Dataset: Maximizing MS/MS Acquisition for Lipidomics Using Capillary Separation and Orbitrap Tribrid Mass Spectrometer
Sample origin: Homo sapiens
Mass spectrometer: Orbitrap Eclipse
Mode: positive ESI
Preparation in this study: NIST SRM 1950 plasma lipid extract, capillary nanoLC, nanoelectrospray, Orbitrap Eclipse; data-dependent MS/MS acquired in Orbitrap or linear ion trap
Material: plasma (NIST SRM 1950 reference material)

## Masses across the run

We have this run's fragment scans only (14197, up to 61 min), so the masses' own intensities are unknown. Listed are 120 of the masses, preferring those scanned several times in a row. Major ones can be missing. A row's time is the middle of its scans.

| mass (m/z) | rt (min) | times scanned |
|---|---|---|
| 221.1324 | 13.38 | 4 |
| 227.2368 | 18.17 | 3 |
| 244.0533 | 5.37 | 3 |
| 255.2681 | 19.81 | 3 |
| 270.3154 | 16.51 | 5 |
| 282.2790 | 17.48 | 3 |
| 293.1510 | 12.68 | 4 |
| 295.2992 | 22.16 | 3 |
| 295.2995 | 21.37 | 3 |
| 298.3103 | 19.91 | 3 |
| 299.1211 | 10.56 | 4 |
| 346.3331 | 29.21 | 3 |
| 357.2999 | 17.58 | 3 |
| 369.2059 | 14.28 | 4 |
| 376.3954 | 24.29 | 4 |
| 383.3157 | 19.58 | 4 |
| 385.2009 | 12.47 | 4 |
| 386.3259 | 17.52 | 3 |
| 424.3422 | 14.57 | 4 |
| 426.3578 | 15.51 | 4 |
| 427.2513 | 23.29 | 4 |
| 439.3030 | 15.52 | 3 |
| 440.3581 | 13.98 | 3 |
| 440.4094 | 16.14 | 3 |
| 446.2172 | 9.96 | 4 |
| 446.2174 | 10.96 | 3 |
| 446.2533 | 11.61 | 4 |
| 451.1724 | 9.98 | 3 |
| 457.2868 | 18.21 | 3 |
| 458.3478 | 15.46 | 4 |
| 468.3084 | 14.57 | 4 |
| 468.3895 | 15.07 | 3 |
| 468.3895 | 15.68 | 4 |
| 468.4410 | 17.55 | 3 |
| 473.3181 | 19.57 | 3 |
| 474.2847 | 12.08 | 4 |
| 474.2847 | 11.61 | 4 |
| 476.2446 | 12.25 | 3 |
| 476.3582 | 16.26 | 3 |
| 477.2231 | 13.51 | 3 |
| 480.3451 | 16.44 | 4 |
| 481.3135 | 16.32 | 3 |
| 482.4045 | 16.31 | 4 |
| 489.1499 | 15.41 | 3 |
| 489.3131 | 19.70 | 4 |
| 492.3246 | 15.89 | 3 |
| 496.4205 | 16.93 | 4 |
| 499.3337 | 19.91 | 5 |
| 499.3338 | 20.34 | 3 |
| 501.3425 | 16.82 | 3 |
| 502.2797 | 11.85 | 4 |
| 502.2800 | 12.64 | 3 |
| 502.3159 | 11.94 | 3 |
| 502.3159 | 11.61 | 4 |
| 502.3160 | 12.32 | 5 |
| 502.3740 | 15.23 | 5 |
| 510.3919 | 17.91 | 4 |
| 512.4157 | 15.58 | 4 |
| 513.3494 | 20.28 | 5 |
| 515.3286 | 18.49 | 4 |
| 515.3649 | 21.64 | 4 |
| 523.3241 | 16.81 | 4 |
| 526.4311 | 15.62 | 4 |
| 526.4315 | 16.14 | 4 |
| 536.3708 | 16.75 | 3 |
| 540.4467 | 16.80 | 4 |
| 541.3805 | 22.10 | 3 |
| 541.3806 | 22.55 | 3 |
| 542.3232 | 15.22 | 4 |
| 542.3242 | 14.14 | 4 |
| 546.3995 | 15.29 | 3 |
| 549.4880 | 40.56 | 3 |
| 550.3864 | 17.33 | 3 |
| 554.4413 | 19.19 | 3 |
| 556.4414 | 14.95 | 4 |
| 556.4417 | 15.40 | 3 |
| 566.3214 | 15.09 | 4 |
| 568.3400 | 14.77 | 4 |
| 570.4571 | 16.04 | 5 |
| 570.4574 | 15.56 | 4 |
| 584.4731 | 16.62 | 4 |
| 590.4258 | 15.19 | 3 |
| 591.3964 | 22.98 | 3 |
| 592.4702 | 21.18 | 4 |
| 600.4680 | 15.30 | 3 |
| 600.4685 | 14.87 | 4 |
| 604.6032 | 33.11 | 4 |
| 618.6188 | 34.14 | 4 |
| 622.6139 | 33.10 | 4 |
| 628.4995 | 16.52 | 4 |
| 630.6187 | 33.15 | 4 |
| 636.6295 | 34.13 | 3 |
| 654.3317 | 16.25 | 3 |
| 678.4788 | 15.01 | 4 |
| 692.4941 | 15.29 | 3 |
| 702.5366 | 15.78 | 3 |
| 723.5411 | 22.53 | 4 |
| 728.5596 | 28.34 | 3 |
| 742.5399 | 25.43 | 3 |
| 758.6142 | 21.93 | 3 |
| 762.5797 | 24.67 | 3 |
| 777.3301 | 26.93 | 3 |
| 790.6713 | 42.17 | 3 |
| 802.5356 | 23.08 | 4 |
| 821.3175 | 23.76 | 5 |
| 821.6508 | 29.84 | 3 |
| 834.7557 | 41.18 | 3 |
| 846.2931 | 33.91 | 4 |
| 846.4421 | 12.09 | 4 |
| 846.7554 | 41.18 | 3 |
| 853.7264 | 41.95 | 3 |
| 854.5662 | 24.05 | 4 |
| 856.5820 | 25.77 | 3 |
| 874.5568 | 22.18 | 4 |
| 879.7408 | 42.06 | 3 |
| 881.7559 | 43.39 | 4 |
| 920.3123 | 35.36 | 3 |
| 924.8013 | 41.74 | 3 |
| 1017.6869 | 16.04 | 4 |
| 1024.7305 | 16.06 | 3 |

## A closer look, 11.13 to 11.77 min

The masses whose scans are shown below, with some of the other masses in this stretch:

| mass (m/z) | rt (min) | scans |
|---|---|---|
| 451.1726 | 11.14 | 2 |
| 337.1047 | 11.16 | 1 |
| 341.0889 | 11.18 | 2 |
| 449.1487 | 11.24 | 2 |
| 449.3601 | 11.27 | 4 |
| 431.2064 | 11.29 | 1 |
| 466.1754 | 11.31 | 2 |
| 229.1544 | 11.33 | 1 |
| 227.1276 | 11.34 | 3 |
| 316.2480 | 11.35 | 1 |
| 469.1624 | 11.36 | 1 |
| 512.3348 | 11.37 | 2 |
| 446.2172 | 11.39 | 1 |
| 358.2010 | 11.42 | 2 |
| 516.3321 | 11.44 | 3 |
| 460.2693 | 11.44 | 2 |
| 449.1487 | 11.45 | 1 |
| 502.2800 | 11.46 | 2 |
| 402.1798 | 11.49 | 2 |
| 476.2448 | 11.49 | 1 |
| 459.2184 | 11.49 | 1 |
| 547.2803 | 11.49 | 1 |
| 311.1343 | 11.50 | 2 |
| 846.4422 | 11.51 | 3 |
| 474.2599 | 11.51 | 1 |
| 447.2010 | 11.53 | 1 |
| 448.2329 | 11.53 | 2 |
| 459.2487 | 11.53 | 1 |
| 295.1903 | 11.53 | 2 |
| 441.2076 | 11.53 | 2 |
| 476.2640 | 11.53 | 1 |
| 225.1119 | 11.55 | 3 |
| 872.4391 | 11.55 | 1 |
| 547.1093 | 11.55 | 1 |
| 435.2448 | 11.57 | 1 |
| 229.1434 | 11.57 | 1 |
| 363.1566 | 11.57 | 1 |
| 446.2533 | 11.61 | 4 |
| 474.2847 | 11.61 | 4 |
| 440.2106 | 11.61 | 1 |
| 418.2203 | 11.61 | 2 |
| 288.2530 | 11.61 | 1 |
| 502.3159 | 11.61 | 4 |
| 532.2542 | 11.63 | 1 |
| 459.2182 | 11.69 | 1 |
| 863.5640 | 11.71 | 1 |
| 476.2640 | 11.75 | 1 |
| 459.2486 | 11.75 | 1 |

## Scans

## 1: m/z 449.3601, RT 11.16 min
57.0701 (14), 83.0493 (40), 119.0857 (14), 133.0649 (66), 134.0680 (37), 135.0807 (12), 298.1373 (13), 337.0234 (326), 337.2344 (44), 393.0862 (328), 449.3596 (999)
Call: Best ion formula, uncertain: C26H50NaO4+.

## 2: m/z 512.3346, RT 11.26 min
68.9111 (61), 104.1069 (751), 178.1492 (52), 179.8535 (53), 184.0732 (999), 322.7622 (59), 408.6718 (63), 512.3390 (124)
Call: Ion C24H51NO8P+, likely [M+H]+ of C24H50NO8P; structure open. Class: Glycerophospholipids.
Assigned peaks: 104.1069 = C5H14NO+; 184.0732 = C5H15NO4P+; 512.3390 = C24H51NO8P+ (precursor)
Chance of each structure: CCCCCCCCCCCCCCCC(=O)OCC(COP(=O)(O)OCC[N+](C)(C)C)OO as [M]+ (0.07); CCCCCCCCCCCCC(O)OCC(COP(=O)(O)OCC[N+](C)(C)C)OC(=O)CC as [M]+ (0.04); CCCCCCCCOCC(COP(=O)([O-])OCC[N+](C)(C)C)OCCCCCCCC(=O)O as [M+H]+ (in silico) (0.03); CCCCCCCCOC(COCCCCCCCC(=O)O)COP(=O)([O-])OCC[N+](C)(C)C as [M+H]+ (in silico) (0.03); none of these (0.83)

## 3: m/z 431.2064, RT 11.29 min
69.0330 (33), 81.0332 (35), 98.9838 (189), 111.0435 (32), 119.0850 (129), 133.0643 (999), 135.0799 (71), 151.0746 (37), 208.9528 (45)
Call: Ion C24H31O7+, likely [M+H]+ of C24H30O7; structure open. Class: Benzene and substituted derivatives.
Assigned peaks: 119.0850 = C9H11+; 133.0643 = C9H9O+; 135.0799 = C9H11O+

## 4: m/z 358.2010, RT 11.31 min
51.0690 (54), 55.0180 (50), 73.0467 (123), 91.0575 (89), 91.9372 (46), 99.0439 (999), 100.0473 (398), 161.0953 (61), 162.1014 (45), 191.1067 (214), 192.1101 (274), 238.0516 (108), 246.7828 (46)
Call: Likely Bisphenol A diglycidyl ether, CC(C)(c1ccc(OCC2CO2)cc1)c1ccc(OCC2CO2)cc1 (C21H24O4, [M+NH4]+).
Assigned peaks: 55.0180 = C3H3O+; 99.0439 = C5H7O2+; 161.0953 = C11H13O+; 191.1067 = C12H15O2+ (*C(C)(C)c1ccc(OCC2CO2)cc1)
Chance of each structure for C21H24O4 [M+NH4]+: Bisphenol A diglycidyl ether, CC(C)(c1ccc(OCC2CO2)cc1)c1ccc(OCC2CO2)cc1 (0.72); C=CC(=O)OCCOc1ccc(C(C)(C)c2ccc(OC)cc2)cc1 (0.06); none of these (0.22)

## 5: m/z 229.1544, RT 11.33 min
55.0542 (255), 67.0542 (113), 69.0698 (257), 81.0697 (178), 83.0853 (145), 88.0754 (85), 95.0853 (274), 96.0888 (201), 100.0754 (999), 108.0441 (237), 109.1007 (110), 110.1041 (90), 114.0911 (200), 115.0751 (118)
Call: Best ion formula, uncertain: C11H21N2O3+.
Assigned peaks: 55.0542 = C4H7+; 67.0542 = C5H7+; 69.0698 = C5H9+; 81.0697 = C6H9+; 83.0853 = C6H11+; 88.0754 = C4H10NO+; 95.0853 = C7H11+; 100.0754 = C5H10NO+; 108.0441 = C6H6NO+; 109.1007 = C8H13+; 114.0911 = C6H12NO+; 115.0751 = C6H11O2+

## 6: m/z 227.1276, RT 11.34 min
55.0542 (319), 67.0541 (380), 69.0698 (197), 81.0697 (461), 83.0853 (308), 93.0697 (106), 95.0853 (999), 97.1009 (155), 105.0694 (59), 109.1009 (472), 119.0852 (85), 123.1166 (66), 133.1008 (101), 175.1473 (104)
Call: Ion C12H19O4+, likely [M+H]+ of C12H18O4; structure open.
Assigned peaks: 55.0542 = C4H7+; 67.0541 = C5H7+; 69.0698 = C5H9+; 81.0697 = C6H9+; 83.0853 = C6H11+; 93.0697 = C7H9+; 95.0853 = C7H11+; 97.1009 = C7H13+; 105.0694 = C8H9+; 109.1009 = C8H13+; 119.0852 = C9H11+; 123.1166 = C9H15+; 133.1008 = C10H13+ (loss of C2H6O4)

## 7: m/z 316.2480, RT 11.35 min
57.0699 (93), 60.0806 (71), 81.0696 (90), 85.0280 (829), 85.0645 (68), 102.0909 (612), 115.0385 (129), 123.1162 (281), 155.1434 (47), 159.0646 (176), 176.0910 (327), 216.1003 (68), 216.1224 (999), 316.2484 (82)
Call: Ion formula C17H34NO4+; adduct and structure open. Class: Fatty Acyls.
Assigned peaks: 57.0699 = C4H9+; 60.0806 = C3H10N+; 81.0696 = C6H9+; 85.0280 = C4H5O2+; 85.0645 = C5H9O+; 102.0909 = C5H12NO+; 115.0385 = C5H7O3+; 123.1162 = C9H15+; 155.1434 = C10H19O+; 159.0646 = C7H11O4+; 176.0910 = C7H14NO4+; 216.1224 = C10H18NO4+; 316.2484 = C17H34NO4+ (precursor)

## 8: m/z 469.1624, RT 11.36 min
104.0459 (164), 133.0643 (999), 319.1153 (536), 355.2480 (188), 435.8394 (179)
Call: Ion C24H30KO7+, likely [M+K]+ of C24H30O7; structure open. This ion alone may not settle the call.
Assigned peaks: 133.0643 = C9H9O+; 319.1153 = C12H24KO7+

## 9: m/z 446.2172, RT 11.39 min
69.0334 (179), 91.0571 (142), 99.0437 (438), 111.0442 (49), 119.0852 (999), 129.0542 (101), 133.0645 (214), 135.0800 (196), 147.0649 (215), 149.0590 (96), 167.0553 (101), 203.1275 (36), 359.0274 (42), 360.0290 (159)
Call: Ion C24H32NO7+, likely [M+NH4]+ of C24H28O7; structure open. This scan alone may not settle the call.
Assigned peaks: 69.0334 = C4H5O+; 99.0437 = C5H7O2+; 111.0442 = C6H7O2+; 119.0852 = C9H11+; 129.0542 = C6H9O3+; 133.0645 = C9H9O+; 135.0800 = C9H11O+; 147.0649 = C6H11O4+; 149.0590 = C9H9O2+; 167.0553 = C5H11O6+

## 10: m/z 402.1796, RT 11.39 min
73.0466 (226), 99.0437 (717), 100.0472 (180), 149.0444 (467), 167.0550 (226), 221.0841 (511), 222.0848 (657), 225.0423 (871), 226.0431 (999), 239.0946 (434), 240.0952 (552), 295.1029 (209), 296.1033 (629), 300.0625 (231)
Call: Small ions: 149.0444 C5H9O5+, 99.0437 C5H7O2+.

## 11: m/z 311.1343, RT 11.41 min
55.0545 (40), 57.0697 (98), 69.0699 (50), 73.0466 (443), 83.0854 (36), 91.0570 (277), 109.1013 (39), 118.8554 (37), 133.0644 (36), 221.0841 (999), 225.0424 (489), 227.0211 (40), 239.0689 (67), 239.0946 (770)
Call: Reads as siloxane background ion.

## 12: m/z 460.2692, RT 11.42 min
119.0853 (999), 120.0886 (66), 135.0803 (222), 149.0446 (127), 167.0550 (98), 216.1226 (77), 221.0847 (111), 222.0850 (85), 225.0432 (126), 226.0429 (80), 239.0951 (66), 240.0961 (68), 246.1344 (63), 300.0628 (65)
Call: Best ion formula, uncertain: C26H38NO6+.
Assigned peaks: 119.0853 = C9H11+; 135.0803 = C9H11O+; 149.0446 = C5H9O5+; 167.0550 = C5H11O6+; 216.1226 = C10H18NO4+

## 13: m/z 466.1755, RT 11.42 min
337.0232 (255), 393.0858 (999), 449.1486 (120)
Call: Tentative formulas, best first: C28H24N3O4+ 0.62. Under C28H24N3O4+: assigned product ions: 449.1486 C28H21N2O4+, 393.0858 C24H13N2O4+. Losses from the precursor: NH3 to 449.1486.

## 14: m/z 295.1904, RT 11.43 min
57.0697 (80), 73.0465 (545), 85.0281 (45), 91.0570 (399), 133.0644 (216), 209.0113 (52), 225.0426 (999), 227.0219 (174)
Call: Reads as siloxane background ion.

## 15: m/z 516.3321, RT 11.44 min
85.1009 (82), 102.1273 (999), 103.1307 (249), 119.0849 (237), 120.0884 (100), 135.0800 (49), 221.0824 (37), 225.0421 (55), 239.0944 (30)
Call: Small ions: 119.0849 C9H11+, 102.1273 C6H16N+, 85.1009 C6H13+.

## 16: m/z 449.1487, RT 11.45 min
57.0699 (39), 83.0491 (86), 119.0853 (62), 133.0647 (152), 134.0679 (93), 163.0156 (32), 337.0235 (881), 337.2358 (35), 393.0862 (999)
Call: Tentative formulas, best first: C20H25N4O6S+ 0.57. Top candidate: [M+H]+ of C20H24N4O6S. Under C20H25N4O6S+: assigned ions: 393.0862 C16H17N4O6S+, 337.0235 C12H9N4O6S+, 133.0647 C9H9O+, 119.0853 C9H11+, 83.0491 C5H7O+.

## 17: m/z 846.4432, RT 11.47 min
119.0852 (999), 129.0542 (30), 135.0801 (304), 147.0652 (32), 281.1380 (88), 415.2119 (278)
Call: Best ion formula, uncertain: C48H64NO12+. This ion alone may not settle the call.
Assigned peaks: 119.0852 = C9H11+; 135.0801 = C9H11O+; 281.1380 = C15H21O5+; 415.2119 = C24H31O6+

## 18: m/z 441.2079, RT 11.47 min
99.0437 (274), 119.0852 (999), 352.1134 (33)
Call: Tentative formulas, best first: C17H33N2O11+ 0.41. Small ions: 119.0852 C9H11+, 99.0437 C5H7O2+.

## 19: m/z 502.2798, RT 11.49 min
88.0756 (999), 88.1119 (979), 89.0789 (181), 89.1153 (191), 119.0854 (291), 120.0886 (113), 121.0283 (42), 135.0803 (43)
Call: Tentative formulas, best first: C28H40NO7+ 0.51. Under C28H40NO7+: assigned ions: 135.0803 C9H11O+, 121.0283 C7H5O2+, 119.0854 C9H11+.

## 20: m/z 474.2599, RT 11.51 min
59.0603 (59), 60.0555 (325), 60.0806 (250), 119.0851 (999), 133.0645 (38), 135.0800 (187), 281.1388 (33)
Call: Tentative formulas, best first: C25H36N3O6+ 0.37. Small ions: 135.0800 C9H11O+, 119.0851 C9H11+, 60.0806 C3H10N+, 59.0603 C2H7N2+.

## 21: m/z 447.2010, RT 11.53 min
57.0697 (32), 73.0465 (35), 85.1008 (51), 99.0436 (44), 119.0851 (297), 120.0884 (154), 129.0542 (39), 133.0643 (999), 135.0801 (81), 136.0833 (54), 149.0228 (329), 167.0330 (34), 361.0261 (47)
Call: Ion C24H31O8+, likely [M+H]+ of C24H30O8; structure open.
Assigned peaks: 85.1008 = C6H13+; 99.0436 = C5H7O2+; 119.0851 = C9H11+; 133.0643 = C9H9O+; 135.0801 = C9H11O+; 149.0228 = C8H5O3+

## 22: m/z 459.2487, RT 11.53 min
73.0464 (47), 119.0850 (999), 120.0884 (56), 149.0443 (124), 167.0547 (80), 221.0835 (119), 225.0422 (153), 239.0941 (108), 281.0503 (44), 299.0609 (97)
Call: Probably not a sample metabolite as such: aluminium adduct ion, AlC18H39N3O7Na+.

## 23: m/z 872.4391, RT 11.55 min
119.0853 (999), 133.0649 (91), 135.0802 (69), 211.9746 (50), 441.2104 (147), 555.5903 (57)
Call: Small ions: 135.0802 C9H11O+, 119.0853 C9H11+.

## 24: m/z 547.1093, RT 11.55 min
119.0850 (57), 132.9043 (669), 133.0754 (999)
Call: Small ions: 133.0754 C8H9N2+, 119.0850 C9H11+.

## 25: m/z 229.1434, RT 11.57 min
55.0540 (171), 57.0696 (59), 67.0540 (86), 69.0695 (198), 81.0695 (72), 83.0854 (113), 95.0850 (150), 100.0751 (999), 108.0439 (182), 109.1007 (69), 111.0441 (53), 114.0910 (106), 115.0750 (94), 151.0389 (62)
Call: Best ion formula, uncertain: C12H21O4+. This ion alone may not settle the call. Much of the strong signal is not assigned to this ion.

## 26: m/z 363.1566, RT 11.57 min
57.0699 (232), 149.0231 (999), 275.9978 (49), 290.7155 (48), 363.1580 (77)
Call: Best ion formula, uncertain: C21H24NaO4+.
Assigned peaks: 57.0699 = C4H9+; 149.0231 = C8H5O3+; 363.1580 = C21H24NaO4+ (precursor)

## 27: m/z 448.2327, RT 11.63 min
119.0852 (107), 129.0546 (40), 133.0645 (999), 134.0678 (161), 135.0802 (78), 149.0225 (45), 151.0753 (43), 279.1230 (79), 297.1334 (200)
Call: Ion C24H34NO7+, likely [M+NH4]+ of C24H30O7; structure open.
Assigned peaks: 119.0852 = C9H11+; 129.0546 = C6H9O3+; 133.0645 = C9H9O+; 135.0802 = C9H11O+; 149.0225 = C8H5O3+; 151.0753 = C9H11O2+; 297.1334 = C15H21O6+

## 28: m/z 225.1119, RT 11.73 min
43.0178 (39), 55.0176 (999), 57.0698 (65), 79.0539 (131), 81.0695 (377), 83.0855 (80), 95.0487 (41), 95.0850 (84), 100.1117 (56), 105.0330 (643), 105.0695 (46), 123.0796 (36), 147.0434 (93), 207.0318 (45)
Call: Ion formula C12H17O4+; adduct and structure open.
Assigned peaks: 55.0176 = C3H3O+; 57.0698 = C4H9+; 79.0539 = C6H7+; 81.0695 = C6H9+; 83.0855 = C6H11+; 95.0487 = C6H7O+; 95.0850 = C7H11+; 105.0330 = C7H5O+; 105.0695 = C8H9+; 147.0434 = C9H7O2+

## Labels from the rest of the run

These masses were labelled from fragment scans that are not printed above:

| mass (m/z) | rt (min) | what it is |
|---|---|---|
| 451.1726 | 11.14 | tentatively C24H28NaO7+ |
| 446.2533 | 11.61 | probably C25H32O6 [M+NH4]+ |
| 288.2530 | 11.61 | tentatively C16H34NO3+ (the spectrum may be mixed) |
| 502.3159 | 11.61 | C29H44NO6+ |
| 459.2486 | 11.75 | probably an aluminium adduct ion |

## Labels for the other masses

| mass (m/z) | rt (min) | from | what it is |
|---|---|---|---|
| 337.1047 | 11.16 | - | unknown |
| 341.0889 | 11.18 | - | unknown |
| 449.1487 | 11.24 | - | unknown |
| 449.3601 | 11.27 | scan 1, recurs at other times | tentatively C26H50NaO4+ (perhaps background, or a peak's tail) |
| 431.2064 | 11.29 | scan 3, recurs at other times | probably C24H30O7 [M+H]+ (perhaps background, or a peak's tail) |
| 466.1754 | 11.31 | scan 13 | unknown |
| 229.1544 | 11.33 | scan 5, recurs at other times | tentatively C11H21N2O3+ (perhaps background, or a peak's tail) |
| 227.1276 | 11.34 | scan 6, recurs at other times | probably C12H18O4 [M+H]+ (perhaps background, or a peak's tail) |
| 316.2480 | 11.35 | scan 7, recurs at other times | C17H34NO4+ (perhaps background, or a peak's tail) |
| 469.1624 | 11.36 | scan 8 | probably C24H30O7 [M+K]+ |
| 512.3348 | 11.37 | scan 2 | probably C24H50NO8P [M+H]+ |
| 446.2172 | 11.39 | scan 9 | probably C24H28O7 [M+NH4]+ |
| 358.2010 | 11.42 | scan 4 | likely Bisphenol A diglycidyl ether, C21H24O4 [M+NH4]+, usually a lab contaminant |
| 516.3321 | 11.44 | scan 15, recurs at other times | unknown (perhaps background, or a peak's tail) |
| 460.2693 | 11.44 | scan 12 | tentatively C26H38NO6+ |
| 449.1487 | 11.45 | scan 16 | unknown |
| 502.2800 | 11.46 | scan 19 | unknown |
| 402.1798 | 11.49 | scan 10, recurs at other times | unknown (perhaps background, or a peak's tail) |
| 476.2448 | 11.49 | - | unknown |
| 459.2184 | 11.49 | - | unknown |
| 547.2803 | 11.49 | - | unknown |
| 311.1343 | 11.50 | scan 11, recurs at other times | probably a siloxane background ion (perhaps background, or a peak's tail) |
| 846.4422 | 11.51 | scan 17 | tentatively C48H64NO12+ |
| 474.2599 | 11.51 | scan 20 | unknown |
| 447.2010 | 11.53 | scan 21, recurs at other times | probably C24H30O8 [M+H]+ (perhaps background, or a peak's tail) |
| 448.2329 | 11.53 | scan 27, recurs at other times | probably C24H30O7 [M+NH4]+ (perhaps background, or a peak's tail) |
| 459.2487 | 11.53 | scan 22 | probably an aluminium adduct ion |
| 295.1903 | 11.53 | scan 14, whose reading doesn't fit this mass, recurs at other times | unknown (perhaps background, or a peak's tail) |
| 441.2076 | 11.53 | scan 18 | unknown |
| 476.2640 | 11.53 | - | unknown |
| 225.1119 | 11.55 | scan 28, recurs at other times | C12H17O4+ (perhaps background, or a peak's tail) |
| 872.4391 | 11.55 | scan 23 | unknown |
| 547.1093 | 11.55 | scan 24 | unknown |
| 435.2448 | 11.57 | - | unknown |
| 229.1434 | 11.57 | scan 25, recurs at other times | tentatively C12H21O4+ (the spectrum may be mixed) (perhaps background, or a peak's tail) |
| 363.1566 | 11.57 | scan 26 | tentatively C21H24NaO4+ |
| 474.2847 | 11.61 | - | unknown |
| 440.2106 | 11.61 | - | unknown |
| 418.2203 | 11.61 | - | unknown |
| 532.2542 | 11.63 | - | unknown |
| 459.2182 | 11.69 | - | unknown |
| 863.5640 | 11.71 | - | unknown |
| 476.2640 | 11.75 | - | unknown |